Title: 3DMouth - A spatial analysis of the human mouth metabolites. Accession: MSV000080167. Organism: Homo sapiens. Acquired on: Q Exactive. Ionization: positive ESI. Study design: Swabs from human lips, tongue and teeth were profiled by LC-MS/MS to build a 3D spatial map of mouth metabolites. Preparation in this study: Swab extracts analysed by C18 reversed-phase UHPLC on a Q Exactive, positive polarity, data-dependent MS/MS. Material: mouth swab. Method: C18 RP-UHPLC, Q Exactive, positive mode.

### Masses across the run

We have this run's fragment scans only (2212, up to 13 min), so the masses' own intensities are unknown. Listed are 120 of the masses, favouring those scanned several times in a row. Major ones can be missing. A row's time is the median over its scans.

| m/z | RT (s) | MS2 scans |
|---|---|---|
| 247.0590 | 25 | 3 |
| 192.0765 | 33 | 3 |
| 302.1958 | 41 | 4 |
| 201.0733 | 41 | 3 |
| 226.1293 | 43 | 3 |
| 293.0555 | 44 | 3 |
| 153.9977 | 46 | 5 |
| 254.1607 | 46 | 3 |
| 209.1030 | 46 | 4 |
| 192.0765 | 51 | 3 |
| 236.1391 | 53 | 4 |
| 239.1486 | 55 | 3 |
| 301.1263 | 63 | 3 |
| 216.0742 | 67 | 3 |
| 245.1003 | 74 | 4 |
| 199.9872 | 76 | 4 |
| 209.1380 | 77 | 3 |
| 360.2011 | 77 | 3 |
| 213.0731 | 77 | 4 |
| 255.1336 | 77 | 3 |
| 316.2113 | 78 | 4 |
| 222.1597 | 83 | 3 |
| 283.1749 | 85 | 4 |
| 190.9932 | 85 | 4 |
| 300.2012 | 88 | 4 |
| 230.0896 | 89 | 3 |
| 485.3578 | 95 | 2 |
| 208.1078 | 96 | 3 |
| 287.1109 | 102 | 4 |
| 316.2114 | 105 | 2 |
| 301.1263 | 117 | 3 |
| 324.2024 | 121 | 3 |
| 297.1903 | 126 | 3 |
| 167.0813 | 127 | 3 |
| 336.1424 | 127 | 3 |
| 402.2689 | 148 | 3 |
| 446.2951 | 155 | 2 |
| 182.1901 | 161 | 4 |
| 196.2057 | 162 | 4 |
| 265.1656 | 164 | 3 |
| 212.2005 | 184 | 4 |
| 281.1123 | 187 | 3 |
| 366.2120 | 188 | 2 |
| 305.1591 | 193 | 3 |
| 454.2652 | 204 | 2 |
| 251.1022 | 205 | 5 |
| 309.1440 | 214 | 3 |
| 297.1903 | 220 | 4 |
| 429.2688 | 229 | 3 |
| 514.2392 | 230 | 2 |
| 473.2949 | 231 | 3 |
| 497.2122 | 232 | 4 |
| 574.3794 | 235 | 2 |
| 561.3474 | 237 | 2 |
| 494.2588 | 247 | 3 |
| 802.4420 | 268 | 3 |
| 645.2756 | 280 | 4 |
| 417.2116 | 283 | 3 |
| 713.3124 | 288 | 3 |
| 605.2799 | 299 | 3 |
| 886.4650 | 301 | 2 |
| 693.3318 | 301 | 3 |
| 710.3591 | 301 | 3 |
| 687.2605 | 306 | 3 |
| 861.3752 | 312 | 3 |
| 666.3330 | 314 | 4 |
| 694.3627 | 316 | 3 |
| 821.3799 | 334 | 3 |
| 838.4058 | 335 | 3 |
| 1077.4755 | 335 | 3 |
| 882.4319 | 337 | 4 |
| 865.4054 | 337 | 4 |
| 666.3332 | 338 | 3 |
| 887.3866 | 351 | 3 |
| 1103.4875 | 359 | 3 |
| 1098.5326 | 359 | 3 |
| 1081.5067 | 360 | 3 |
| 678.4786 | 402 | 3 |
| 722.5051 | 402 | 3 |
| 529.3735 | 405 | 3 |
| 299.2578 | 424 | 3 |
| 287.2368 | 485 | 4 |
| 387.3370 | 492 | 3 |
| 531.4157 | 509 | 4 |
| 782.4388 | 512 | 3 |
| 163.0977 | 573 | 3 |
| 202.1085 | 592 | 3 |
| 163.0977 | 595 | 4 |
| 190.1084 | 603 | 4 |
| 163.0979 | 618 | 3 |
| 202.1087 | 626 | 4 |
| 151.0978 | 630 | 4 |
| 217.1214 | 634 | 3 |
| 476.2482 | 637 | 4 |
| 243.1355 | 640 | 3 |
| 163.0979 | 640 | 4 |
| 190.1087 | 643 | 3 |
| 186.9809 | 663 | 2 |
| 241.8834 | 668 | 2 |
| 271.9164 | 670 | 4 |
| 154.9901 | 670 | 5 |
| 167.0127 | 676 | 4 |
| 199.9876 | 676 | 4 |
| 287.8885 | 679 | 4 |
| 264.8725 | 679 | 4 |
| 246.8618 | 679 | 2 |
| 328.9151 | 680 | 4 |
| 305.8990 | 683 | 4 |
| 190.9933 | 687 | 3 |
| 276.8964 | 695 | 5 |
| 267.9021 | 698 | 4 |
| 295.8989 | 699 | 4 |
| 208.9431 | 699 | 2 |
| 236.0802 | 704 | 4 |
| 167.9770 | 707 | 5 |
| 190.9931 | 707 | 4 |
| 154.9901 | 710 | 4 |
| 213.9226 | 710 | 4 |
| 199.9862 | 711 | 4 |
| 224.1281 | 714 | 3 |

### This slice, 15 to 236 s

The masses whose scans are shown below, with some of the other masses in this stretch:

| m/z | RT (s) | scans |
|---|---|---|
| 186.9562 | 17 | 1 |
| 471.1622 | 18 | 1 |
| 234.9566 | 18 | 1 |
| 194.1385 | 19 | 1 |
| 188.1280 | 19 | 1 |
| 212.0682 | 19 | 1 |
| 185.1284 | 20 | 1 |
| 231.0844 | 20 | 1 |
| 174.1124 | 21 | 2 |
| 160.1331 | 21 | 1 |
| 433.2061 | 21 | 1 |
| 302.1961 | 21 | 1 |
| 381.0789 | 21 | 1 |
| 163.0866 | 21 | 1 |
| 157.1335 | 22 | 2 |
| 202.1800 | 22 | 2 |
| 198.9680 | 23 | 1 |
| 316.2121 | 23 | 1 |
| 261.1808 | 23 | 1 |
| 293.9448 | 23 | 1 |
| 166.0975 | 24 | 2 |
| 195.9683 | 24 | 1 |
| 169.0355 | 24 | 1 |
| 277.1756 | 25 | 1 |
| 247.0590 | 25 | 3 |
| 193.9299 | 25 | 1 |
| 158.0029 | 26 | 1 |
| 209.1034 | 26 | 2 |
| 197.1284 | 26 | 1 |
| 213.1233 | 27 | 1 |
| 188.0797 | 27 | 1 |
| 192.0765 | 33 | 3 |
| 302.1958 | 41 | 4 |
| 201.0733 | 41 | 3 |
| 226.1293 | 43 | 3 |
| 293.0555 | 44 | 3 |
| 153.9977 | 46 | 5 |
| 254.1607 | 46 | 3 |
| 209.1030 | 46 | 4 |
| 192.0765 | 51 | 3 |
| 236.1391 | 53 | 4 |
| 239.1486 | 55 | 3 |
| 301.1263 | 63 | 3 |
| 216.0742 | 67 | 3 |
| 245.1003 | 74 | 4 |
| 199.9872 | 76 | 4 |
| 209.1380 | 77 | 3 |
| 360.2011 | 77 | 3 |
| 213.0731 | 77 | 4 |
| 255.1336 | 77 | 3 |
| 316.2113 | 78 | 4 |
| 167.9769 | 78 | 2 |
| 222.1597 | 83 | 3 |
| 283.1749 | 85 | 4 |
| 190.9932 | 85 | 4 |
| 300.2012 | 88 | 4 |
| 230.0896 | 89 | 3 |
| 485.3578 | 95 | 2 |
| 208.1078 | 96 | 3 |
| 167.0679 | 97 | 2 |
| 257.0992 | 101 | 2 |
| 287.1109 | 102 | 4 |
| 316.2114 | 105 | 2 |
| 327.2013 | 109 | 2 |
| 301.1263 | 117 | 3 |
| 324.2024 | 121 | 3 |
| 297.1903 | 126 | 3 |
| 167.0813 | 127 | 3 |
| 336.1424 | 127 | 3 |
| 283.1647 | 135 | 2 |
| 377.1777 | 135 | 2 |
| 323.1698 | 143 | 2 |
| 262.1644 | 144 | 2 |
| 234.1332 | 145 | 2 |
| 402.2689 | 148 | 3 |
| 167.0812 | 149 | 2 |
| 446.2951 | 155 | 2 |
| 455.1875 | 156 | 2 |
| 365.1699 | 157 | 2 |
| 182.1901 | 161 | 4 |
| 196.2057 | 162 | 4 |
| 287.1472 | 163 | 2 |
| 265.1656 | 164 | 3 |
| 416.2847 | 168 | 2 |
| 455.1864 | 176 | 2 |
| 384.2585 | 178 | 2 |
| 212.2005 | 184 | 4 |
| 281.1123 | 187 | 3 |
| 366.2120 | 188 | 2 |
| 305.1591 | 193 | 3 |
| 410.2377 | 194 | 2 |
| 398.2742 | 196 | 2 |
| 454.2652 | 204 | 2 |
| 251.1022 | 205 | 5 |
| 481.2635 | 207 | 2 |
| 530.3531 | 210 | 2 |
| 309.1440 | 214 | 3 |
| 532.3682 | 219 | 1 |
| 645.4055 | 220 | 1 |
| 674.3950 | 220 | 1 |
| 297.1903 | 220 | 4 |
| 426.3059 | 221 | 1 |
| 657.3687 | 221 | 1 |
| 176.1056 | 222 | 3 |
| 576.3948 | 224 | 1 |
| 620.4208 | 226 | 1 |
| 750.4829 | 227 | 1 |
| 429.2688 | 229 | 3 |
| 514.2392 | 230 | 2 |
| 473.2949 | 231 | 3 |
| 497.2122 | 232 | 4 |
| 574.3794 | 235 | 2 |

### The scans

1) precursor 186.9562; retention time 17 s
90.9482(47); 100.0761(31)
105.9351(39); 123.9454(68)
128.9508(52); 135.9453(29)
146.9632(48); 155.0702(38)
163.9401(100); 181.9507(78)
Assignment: Likely inorganic or metal-containing ion. Confidence 0.80.

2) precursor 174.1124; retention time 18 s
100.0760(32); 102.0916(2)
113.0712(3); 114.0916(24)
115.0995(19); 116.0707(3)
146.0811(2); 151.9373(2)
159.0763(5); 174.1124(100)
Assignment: C8H16NO3+; most likely C8H15NO3 as [M+H]+. No structure assigned. Confidence 0.71.
Ranked candidates for C8H15NO3 [M+H]+:
- CC(=O)CC(C)NC(C)C(=O)O: 13%
- other: 87%
Assigned peaks:
- m/z 100.0760 C5H10NO+ (C3H6O2 lost)
- m/z 102.0916 C5H12NO+ (C3H4O2 lost)
- m/z 114.0916 C6H12NO+ (C2H4O2 lost)
- m/z 116.0707 C5H10NO2+ (C3H6O lost)
- m/z 146.0811 C6H12NO3+ (C2H4 lost)
- m/z 174.1124 C8H16NO3+ (precursor)

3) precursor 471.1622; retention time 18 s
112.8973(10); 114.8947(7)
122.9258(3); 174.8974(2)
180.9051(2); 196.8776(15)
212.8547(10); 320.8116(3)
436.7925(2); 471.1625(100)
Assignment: The ion is C20H32KO10+. Another ion of the same compound would help confirm this.

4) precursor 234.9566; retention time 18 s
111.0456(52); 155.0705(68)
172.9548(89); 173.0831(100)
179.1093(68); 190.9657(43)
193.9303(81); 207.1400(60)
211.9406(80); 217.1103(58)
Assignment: Precursor loses CO2 to 190.9657. No confident formula. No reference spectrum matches.

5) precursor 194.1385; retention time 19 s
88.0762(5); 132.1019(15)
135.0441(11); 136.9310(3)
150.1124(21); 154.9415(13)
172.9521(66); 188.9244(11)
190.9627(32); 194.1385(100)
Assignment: C8H20NO4+; most likely C8H19NO4 as [M+H]+. No structure assigned.

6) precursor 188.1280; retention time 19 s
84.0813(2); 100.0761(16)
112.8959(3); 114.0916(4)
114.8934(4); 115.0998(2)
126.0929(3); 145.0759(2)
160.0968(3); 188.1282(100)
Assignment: Tentative composition C9H18NO3+. Confidence 0.76.
Assigned peaks:
- m/z 84.0813 C5H10N+ (C4H8O3 lost)
- m/z 100.0761 C5H10NO+ (C4H8O2 lost)
- m/z 114.0916 C6H12NO+ (C3H6O2 lost)
- m/z 126.0929 C7H12NO+ (C2H6O2 lost)
- m/z 160.0968 C7H14NO3+ (C2H4 lost)
- m/z 188.1282 C9H18NO3+ (precursor)

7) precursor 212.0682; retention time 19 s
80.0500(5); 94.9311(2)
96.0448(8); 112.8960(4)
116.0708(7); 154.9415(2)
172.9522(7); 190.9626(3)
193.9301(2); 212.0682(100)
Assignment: Comes out with scan 2, and together they fit one molecule, C8H15NO3, as [M+H]+ there and [M+K]+ here. That would make the ion C8H15KNO3+.
Assigned peaks:
- m/z 80.0500 C5H6N+
- m/z 96.0448 C5H6NO+
- m/z 116.0708 C5H10NO2+ (C3H5KO lost)
- m/z 212.0682 C8H15KNO3+ (precursor)

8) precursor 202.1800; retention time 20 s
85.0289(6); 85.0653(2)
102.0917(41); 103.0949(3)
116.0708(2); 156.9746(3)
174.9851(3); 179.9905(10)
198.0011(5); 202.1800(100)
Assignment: [M+H]+ of C11H23NO2; a weak lead is 4-Hydroxy-1-(2-hydroxyethyl)-2,2,6,6-tetramethylpiperidine, CC1(C)CC(O)CC(C)(C)N1CCO or something close to it. Confidence 0.57.
Ranked candidates for C11H23NO2 [M+H]+:
- 4-Hydroxy-1-(2-hydroxyethyl)-2,2,6,6-tetramethylpiperidine, CC1(C)CC(O)CC(C)(C)N1CCO: 28%
- other: 72%
Assigned peaks:
- m/z 85.0289 C4H5O2+
- m/z 85.0653 C5H9O+ (C6H15NO lost)
- m/z 102.0917 C5H12NO+ (C6H12O lost)
- m/z 116.0708 C5H10NO2+ (C6H14 lost)
- m/z 202.1800 C11H24NO2+ (precursor)

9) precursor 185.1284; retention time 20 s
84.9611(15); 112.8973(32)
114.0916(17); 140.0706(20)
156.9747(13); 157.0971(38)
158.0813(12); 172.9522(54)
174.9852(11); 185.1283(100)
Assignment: Tentative composition C9H17N2O2+.

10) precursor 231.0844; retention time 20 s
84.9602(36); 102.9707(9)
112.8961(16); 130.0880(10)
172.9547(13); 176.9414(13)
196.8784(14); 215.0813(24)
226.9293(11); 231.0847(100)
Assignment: Tentative composition C9H12N4NaO2+. Another ion of the same compound would help confirm this.

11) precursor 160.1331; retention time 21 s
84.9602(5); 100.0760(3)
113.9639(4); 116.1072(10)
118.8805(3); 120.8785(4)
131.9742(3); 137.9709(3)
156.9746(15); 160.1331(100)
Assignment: The ion is C8H18NO2+.

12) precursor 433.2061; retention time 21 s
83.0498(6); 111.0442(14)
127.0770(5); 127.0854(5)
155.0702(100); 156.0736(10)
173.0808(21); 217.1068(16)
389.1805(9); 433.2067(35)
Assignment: [M+H]+ of C20H32O10; best candidate, uncertain: 1,4,7,14,17,20-hexaoxacyclohexacosane-8,13,21,26-tetrone, O=C1CCCCC(=O)OCCOCCOC(=O)CCCCC(=O)OCCOCCO1. Confidence 0.66. Class: Carboxylic acids and derivatives.
Ranked candidates for C20H32O10 [M+H]+:
- 1,4,7,14,17,20-hexaoxacyclohexacosane-8,13,21,26-tetrone, O=C1CCCCC(=O)OCCOCCOC(=O)CCCCC(=O)OCCOCCO1: 66%
- other: 34%
Assigned peaks:
- m/z 83.0498 C5H7O+
- m/z 111.0442 C6H7O2+
- m/z 127.0770 C7H11O2+
- m/z 173.0808 C8H13O4+
- m/z 217.1068 C10H17O5+
- m/z 389.1805 C18H29O9+ (C2H4O lost)
- m/z 433.2067 C20H33O10+ (precursor)

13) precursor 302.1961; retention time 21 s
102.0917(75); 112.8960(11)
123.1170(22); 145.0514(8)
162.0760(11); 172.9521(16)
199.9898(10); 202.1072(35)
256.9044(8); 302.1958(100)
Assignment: Tentative composition C15H28NO5+. Confidence 0.78.
Assigned peaks:
- m/z 102.0917 C5H12NO+
- m/z 123.1170 C9H15+ (C6H13NO5 lost)
- m/z 145.0514 C6H9O4+ (C9H19NO lost)
- m/z 162.0760 C6H12NO4+ (C9H16O lost)
- m/z 202.1072 C9H16NO4+ (C6H12O lost)
- m/z 302.1958 C15H28NO5+ (precursor)

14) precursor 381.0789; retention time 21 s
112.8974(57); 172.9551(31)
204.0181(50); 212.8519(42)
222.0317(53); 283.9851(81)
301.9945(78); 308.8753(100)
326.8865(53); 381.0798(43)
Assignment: Likely inorganic or metal-containing ion. Confidence 0.80.

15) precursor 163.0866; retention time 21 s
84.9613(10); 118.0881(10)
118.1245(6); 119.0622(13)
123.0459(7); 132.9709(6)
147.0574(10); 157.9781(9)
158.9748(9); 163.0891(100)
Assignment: Fragments with one fitting formula: 118.0881 C5H12NO2+. No confident formula. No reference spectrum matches.

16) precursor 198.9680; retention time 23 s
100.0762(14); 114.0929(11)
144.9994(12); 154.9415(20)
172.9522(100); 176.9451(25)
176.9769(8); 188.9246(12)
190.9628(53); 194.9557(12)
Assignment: Likely inorganic or metal-containing ion. Confidence 0.80.

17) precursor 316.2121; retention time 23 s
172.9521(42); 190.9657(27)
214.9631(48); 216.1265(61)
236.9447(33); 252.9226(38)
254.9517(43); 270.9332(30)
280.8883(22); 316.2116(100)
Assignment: The ion is C16H30NO5+. A better scan would help confirm this. Much of the strong signal is not assigned to this ion.

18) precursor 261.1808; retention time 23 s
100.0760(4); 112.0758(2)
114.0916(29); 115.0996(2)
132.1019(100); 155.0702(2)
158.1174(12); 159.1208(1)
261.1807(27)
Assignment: Tentative composition C12H25N2O4+. Confidence 0.85.
Assigned peaks:
- m/z 114.0916 C6H12NO+ (C6H13NO3 lost)
- m/z 132.1019 C6H14NO2+ (C6H11NO2 lost)
- m/z 158.1174 C8H16NO2+ (C4H9NO2 lost)
- m/z 261.1807 C12H25N2O4+ (precursor)

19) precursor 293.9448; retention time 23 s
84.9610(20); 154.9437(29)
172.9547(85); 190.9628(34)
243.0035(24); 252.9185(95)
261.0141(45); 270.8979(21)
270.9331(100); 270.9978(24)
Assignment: Likely inorganic or metal-containing ion. Confidence 0.80.

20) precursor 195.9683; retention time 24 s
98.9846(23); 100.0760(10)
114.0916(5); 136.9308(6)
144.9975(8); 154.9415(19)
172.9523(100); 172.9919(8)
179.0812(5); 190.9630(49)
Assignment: Likely inorganic or metal-containing ion. Confidence 0.80.

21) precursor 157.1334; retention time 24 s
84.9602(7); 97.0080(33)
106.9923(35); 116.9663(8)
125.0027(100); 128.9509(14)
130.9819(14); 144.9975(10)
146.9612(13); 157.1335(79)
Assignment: Tentative composition C8H17N2O+. A better scan would help confirm this. Much of the strong signal is not assigned to this ion.

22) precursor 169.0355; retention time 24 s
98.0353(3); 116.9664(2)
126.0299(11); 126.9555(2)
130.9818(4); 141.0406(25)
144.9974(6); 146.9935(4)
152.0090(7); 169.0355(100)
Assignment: [M+H]+ of C5H4N4O3; best candidate, uncertain: Uric acid, O=c1[nH]c(=O)c2[nH]c(O)nc2[nH]1. Confidence 0.58. Class: Imidazopyrimidines. A better scan would help confirm this.
Ranked candidates for C5H4N4O3 [M+H]+:
- Uric acid, O=c1[nH]c(=O)c2[nH]c(O)nc2[nH]1: 58%
- 2,4-dihydro-1H-pyrazolo[4,3-d]pyrimidine-3,5,7-trione, O=c1[nH]c(=O)c2[nH][nH]c(=O)c2[nH]1: 11%
- other: 31%
Assigned peaks:
- m/z 98.0353 C3H4N3O+ (C2HNO2 lost)
- m/z 126.0299 C4H4N3O2+ (HNCO lost)
- m/z 141.0406 C4H5N4O2+ (CO lost)
- m/z 169.0355 C5H5N4O3+ (precursor)

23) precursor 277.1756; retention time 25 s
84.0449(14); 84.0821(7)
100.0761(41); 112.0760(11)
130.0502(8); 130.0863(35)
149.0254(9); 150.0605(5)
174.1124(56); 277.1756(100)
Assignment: C12H25N2O5+; most likely C12H24N2O5 as [M+H]+. No structure assigned. Confidence 0.89. Class: Oxazinanes.
Ranked candidates for C12H24N2O5 [M+H]+:
- [O-][N+]1(CCOCC[N+]2([O-])CCOCC2)CCOCC1 (in silico): 15%
- 4-[2-(2-morpholin-4-yloxyethoxy)ethoxy]morpholine, C(CON1CCOCC1)OCCON1CCOCC1: 4%
- other: 81%
Assigned peaks:
- m/z 84.0449 C4H6NO+ (C8H19NO4 lost)
- m/z 84.0821 C5H10N+ (C7H15NO5 lost)
- m/z 100.0761 C5H10NO+ (C7H15NO4 lost)
- m/z 112.0760 C6H10NO+ (C6H15NO4 lost)
- m/z 130.0502 C5H8NO3+ (C7H17NO2 lost)
- m/z 130.0863 C6H12NO2+ (C6H13NO3 lost)
- m/z 174.1124 C8H16NO3+ (C4H9NO2 lost)
- m/z 277.1756 C12H25N2O5+ (precursor)

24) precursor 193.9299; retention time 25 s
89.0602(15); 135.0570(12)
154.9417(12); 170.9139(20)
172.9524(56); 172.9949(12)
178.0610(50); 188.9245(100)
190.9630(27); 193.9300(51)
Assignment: Reads as iron adduct ion (FeC3H5NO3Cl+). Confidence 0.96.

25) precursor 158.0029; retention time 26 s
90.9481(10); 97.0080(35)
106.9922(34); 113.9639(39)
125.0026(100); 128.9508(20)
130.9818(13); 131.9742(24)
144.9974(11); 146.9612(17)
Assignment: Likely inorganic or metal-containing ion. Confidence 0.80.

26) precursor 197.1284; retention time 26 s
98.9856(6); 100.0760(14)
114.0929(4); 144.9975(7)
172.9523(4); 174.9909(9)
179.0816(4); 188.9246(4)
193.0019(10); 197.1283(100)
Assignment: Tentative composition C10H17N2O2+.

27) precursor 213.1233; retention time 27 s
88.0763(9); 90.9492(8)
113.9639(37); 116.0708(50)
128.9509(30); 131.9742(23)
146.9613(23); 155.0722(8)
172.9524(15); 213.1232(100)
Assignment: The ion is C10H17N2O3+. May be an in-source fragment.

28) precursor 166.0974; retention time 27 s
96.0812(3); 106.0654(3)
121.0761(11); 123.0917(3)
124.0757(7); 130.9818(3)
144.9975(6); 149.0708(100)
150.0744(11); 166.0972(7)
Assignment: C8H12N3O+; most likely C8H11N3O as [M+H]+. No structure assigned. Confidence 0.82.
Ranked candidates for C8H11N3O [M+H]+:
- (3-amino-4-methylphenyl)urea, Cc1ccc(NC(N)=O)cc1N: 25%
- (5-amino-2-methylphenyl)urea, Cc1ccc(N)cc1NC(N)=O: 11%
- (3-amino-2-methylphenyl)urea, Cc1c(N)cccc1NC(N)=O: 3%
- other: 61%
Assigned peaks:
- m/z 121.0761 C7H9N2+ (CH3NO lost)
- m/z 124.0757 C7H10NO+ (CH2N2 lost)
- m/z 149.0708 C8H9N2O+ (NH3 lost)
- m/z 166.0972 C8H12N3O+ (precursor)

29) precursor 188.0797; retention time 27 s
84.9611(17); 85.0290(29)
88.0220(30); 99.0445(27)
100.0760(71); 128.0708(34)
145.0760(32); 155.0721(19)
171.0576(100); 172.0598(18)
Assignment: Elutes with scan 28, and the two masses fit one molecule, C8H11N3O, as [M+H]+ there and [M+Na]+ here. Going by this scan only: No confident formula. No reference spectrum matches.

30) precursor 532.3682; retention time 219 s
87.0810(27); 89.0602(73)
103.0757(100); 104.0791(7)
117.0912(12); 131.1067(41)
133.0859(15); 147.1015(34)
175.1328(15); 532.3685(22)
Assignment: C24H54NO11+; most likely C24H50O11 as [M+NH4]+. No structure assigned. Confidence 1.00. Class: Organooxygen compounds.
Assigned peaks:
- m/z 87.0810 C5H11O+
- m/z 89.0602 C4H9O2+
- m/z 103.0757 C5H11O2+
- m/z 117.0912 C6H13O2+
- m/z 131.1067 C7H15O2+
- m/z 147.1015 C7H15O3+
- m/z 175.1328 C9H19O3+
- m/z 532.3685 C24H54NO11+ (precursor)

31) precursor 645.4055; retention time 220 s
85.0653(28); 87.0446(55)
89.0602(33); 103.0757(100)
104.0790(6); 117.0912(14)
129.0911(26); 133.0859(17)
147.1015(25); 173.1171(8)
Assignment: The ion is C30H61O14+. Confidence 1.00. Class: Organooxygen compounds.
Assigned peaks:
- m/z 85.0653 C5H9O+
- m/z 87.0446 C4H7O2+
- m/z 89.0602 C4H9O2+
- m/z 103.0757 C5H11O2+
- m/z 117.0912 C6H13O2+
- m/z 129.0911 C7H13O2+
- m/z 147.1015 C7H15O3+
- m/z 173.1171 C9H17O3+

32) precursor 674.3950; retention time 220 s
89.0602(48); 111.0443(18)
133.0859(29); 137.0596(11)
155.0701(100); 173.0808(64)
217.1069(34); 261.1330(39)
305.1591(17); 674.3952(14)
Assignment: C30H60NO15+; most likely C30H56O15 as [M+NH4]+. No structure assigned. Confidence 0.93.
Assigned peaks:
- m/z 89.0602 C4H9O2+
- m/z 111.0443 C6H7O2+
- m/z 137.0596 C8H9O2+
- m/z 173.0808 C8H13O4+
- m/z 217.1069 C10H17O5+
- m/z 261.1330 C12H21O6+
- m/z 305.1591 C14H25O7+
- m/z 674.3952 C30H60NO15+ (precursor)

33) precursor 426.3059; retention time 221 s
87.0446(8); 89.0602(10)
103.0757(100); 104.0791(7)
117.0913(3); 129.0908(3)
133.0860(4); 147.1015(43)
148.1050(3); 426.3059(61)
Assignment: The ion is C20H44NO8+. Confidence 0.96.
Assigned peaks:
- m/z 87.0446 C4H7O2+
- m/z 89.0602 C4H9O2+
- m/z 103.0757 C5H11O2+
- m/z 147.1015 C7H15O3+
- m/z 426.3059 C20H44NO8+ (precursor)

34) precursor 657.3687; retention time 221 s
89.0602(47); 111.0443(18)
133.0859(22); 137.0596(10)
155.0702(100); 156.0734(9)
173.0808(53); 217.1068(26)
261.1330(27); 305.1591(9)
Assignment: Appears at about the same time as scan 32, and the two masses fit one molecule, C30H56O15, as [M+NH4]+ there and [M+H]+ here. That would make the ion C30H57O15+.
Assigned peaks:
- m/z 89.0602 C4H9O2+
- m/z 111.0443 C6H7O2+
- m/z 137.0596 C8H9O2+
- m/z 173.0808 C8H13O4+
- m/z 217.1068 C10H17O5+
- m/z 261.1330 C12H21O6+
- m/z 305.1591 C14H25O7+

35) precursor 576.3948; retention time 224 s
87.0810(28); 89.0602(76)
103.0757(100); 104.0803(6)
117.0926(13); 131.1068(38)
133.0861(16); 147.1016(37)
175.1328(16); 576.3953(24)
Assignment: C26H58NO12+; most likely C26H54O12 as [M+NH4]+. No structure assigned. Confidence 1.00.
Ranked candidates for C26H54O12 [M+NH4]+:
- COCCOCCOCCOCCOCCOCCOCCOCCOCCOCCOCCOC(C)C: 7%
- CCCOCCOCCOCCOCCOCCOCCOCCOCCOCCOCCOCCOC: 7%
- other: 86%
Assigned peaks:
- m/z 87.0810 C5H11O+
- m/z 89.0602 C4H9O2+
- m/z 103.0757 C5H11O2+
- m/z 117.0926 C6H13O2+
- m/z 131.1068 C7H15O2+
- m/z 147.1016 C7H15O3+
- m/z 175.1328 C9H19O3+
- m/z 576.3953 C26H58NO12+ (precursor)

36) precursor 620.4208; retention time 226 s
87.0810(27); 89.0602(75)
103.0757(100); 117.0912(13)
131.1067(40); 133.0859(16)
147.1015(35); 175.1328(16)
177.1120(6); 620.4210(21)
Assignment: C28H62NO13+; most likely C28H58O13 as [M+NH4]+. No structure assigned. Confidence 1.00. Class: Organooxygen compounds.
Assigned peaks:
- m/z 87.0810 C5H11O+
- m/z 89.0602 C4H9O2+
- m/z 103.0757 C5H11O2+
- m/z 117.0912 C6H13O2+
- m/z 131.1067 C7H15O2+
- m/z 147.1015 C7H15O3+
- m/z 175.1328 C9H19O3+
- m/z 177.1120 C8H17O4+
- m/z 620.4210 C28H62NO13+ (precursor)

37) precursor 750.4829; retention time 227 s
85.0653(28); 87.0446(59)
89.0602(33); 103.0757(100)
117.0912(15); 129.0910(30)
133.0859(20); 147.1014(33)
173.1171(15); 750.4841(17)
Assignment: C34H72NO16+; most likely C34H68O16 as [M+NH4]+. No structure assigned. Confidence 0.98. Class: Organooxygen compounds.
Ranked candidates for C34H68O16 [M+NH4]+:
- C=CCOCCOCCOCCOCCOCCOCCOCCOCCOCCOCCOCCOCCOCCOCCOCCOC: 44%
- C=C(C)OCCOCCOCCOCCOCCOCCOCCOCCOCCOCCOCCOCCOCCOCCOCCOC (in silico): 3%
- C=COCCCOCCOCCOCCOCCOCCOCCOCCOCCOCCOCCOCCOCCOCCOCCOC: 3%
- COCCOCCOCCOCCOCCOCCOCCOCCOCCOCCOCCOCCOCCOCCOC1CCCCO1 (in silico): 3%
- other: 47%
Assigned peaks:
- m/z 85.0653 C5H9O+
- m/z 87.0446 C4H7O2+
- m/z 89.0602 C4H9O2+
- m/z 103.0757 C5H11O2+
- m/z 117.0912 C6H13O2+
- m/z 129.0910 C7H13O2+
- m/z 147.1014 C7H15O3+
- m/z 173.1171 C9H17O3+
- m/z 750.4841 C34H72NO16+ (precursor)

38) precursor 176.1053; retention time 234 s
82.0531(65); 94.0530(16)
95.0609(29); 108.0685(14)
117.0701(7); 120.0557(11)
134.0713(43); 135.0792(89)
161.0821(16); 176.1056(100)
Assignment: No confident formula. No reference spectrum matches.

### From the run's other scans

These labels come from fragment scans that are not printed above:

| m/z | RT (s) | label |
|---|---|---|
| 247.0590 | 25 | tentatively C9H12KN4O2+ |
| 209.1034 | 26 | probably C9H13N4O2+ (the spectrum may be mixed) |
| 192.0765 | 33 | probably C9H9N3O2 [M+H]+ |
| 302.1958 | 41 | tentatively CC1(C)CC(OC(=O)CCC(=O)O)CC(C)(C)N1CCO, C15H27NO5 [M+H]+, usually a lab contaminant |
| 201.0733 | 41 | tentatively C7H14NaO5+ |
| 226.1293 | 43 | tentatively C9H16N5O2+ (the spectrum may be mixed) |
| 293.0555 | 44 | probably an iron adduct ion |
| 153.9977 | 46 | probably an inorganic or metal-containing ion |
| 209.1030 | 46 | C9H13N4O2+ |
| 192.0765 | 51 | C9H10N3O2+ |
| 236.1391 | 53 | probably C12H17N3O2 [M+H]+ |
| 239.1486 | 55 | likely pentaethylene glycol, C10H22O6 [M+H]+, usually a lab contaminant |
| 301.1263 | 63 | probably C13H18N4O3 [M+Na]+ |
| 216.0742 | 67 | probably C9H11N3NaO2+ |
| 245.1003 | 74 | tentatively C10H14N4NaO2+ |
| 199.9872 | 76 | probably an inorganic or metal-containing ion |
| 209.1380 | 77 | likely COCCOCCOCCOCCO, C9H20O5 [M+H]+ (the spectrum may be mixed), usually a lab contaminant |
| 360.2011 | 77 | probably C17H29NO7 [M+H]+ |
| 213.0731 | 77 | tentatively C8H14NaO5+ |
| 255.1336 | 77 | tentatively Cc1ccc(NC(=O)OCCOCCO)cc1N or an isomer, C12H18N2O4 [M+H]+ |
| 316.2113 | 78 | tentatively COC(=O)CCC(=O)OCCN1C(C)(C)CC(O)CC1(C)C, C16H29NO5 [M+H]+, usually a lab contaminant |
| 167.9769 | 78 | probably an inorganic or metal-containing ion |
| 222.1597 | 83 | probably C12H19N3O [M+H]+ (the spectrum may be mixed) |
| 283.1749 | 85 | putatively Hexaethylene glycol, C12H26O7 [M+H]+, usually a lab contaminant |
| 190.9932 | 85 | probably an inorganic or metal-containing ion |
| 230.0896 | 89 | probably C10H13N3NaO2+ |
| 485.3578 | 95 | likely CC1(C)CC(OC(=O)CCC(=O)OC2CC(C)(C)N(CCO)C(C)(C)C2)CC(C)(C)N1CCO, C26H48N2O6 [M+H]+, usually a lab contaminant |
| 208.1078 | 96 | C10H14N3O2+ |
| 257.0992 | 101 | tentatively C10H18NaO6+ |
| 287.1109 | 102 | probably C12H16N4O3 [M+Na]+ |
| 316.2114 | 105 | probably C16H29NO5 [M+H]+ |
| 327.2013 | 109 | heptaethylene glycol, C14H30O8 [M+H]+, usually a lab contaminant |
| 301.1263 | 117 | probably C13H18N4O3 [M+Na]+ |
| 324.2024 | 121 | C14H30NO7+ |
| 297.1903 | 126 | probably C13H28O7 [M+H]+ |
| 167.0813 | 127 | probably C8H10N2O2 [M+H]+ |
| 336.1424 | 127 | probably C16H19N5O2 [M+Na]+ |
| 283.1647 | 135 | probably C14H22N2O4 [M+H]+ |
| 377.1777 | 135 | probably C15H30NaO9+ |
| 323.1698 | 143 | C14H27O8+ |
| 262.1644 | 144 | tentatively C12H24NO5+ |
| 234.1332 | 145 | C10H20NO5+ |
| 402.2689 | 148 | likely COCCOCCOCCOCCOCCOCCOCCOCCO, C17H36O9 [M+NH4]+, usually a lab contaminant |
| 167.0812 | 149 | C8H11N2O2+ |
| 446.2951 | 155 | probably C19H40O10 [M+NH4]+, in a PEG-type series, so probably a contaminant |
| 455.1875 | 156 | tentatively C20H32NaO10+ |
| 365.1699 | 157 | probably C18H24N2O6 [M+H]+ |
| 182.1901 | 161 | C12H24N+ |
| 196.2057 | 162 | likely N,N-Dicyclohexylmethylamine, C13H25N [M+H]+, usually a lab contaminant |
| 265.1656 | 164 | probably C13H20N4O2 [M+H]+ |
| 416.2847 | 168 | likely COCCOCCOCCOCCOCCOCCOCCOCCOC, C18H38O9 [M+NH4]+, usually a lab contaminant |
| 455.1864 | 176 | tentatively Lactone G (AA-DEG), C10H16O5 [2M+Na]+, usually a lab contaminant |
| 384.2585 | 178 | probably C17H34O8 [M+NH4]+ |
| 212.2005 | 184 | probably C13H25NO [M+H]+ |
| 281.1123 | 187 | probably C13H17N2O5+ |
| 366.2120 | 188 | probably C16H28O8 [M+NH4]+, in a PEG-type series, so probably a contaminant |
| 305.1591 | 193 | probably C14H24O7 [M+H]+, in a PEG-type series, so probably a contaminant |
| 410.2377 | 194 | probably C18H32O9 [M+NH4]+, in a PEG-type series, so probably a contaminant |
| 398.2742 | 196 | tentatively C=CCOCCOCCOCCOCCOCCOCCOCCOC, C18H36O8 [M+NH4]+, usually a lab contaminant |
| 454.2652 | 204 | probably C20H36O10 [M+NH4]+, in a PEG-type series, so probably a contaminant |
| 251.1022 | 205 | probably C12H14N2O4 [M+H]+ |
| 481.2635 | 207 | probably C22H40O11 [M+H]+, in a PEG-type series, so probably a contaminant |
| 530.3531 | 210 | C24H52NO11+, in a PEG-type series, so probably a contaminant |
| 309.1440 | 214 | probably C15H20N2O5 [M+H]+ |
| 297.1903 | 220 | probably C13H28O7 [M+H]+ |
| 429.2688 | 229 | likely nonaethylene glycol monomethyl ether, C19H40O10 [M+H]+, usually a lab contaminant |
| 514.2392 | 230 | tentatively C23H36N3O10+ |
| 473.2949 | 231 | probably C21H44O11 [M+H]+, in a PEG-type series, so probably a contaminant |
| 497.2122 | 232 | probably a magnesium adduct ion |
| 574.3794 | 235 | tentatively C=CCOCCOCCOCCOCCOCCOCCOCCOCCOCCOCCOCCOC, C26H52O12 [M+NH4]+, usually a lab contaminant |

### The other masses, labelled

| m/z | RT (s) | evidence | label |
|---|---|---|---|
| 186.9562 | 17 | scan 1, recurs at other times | probably an inorganic or metal-containing ion (perhaps background, or a peak's tail) |
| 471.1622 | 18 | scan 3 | probably C20H32KO10+ |
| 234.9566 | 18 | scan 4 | unknown |
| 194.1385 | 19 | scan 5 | probably C8H19NO4 [M+H]+ |
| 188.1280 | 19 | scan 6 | tentatively C9H18NO3+ |
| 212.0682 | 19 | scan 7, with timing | probably [M+K]+ of the molecule that gives 174.1124 (C8H15NO3) |
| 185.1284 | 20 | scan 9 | tentatively C9H17N2O2+ |
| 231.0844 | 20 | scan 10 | tentatively C9H12N4NaO2+ |
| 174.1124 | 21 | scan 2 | probably C8H15NO3 [M+H]+ |
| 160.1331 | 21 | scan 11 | probably C8H18NO2+ |
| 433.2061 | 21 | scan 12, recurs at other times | tentatively 1,4,7,14,17,20-hexaoxacyclohexacosane-8,13,21,26-tetrone, C20H32O10 [M+H]+, usually a lab contaminant (perhaps background, or a peak's tail) |
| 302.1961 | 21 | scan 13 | tentatively C15H28NO5+ |
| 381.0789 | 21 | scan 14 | probably an inorganic or metal-containing ion |
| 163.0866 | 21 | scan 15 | unknown |
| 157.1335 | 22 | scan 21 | tentatively C8H17N2O+ (the spectrum may be mixed) |
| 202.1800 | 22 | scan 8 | tentatively 4-Hydroxy-1-(2-hydroxyethyl)-2,2,6,6-tetramethylpiperidine or an isomer, C11H23NO2 [M+H]+, usually a lab contaminant |
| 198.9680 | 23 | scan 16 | probably an inorganic or metal-containing ion |
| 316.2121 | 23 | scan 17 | probably C16H30NO5+ (the spectrum may be mixed) |
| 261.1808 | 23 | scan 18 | tentatively C12H25N2O4+ |
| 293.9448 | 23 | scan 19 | probably an inorganic or metal-containing ion |
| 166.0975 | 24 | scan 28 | probably C8H11N3O [M+H]+ |
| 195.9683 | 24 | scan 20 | probably an inorganic or metal-containing ion |
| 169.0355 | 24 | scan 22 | tentatively Uric acid, C5H4N4O3 [M+H]+ |
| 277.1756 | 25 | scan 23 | probably C12H24N2O5 [M+H]+ |
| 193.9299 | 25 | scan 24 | probably an iron adduct ion |
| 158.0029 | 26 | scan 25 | probably an inorganic or metal-containing ion |
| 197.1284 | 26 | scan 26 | tentatively C10H17N2O2+ |
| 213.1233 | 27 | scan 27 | probably C10H17N2O3+ |
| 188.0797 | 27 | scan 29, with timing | probably [M+Na]+ of the molecule that gives 166.0975 (C8H11N3O) |
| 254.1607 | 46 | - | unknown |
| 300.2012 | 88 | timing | probably [M+NH4]+ of the molecule that gives 283.1749 (putatively Hexaethylene glycol), usually a lab contaminant |
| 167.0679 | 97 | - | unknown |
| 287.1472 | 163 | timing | probably [M+Na]+ of the molecule that gives 265.1656 (C13H20N4O2) |
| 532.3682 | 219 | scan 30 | probably C24H50O11 [M+NH4]+, in a PEG-type series, so probably a contaminant |
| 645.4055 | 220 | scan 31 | C30H61O14+, in a PEG-type series, so probably a contaminant |
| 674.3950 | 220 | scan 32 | probably C30H56O15 [M+NH4]+, in a PEG-type series, so probably a contaminant |
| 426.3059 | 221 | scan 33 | C20H44NO8+, in a PEG-type series, so probably a contaminant |
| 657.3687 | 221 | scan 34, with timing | probably [M+H]+ of the molecule that gives 674.3950 (C30H56O15), in a PEG-type series, so probably a contaminant |
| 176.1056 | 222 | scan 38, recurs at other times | unknown (perhaps background, or a peak's tail) |
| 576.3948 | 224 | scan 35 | probably C26H54O12 [M+NH4]+, in a PEG-type series, so probably a contaminant |
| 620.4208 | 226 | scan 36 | probably C28H58O13 [M+NH4]+, in a PEG-type series, so probably a contaminant |
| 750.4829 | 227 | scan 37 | probably C34H68O16 [M+NH4]+, in a PEG-type series, so probably a contaminant |

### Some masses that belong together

- At 21 s, 2 masses probably come from one molecule, C8H15NO3: 174.1124 [M+H]+ and 212.0682 [M+K]+.
- At 24 s, 2 masses probably come from one molecule, C8H11N3O: 166.0975 [M+H]+ and 188.0797 [M+Na]+.
- At 85 s, 2 masses probably come from one molecule, putatively Hexaethylene glycol (C12H26O7), usually a lab contaminant: 283.1749 [M+H]+ and 300.2012 [M+NH4]+.
- At 164 s, 2 masses probably come from one molecule, C13H20N4O2: 265.1656 [M+H]+ and 287.1472 [M+Na]+.
- At 220 s, 2 masses probably come from one molecule, C30H56O15, in a PEG-type series, so probably a contaminant: 674.3950 [M+NH4]+ and 657.3687 [M+H]+.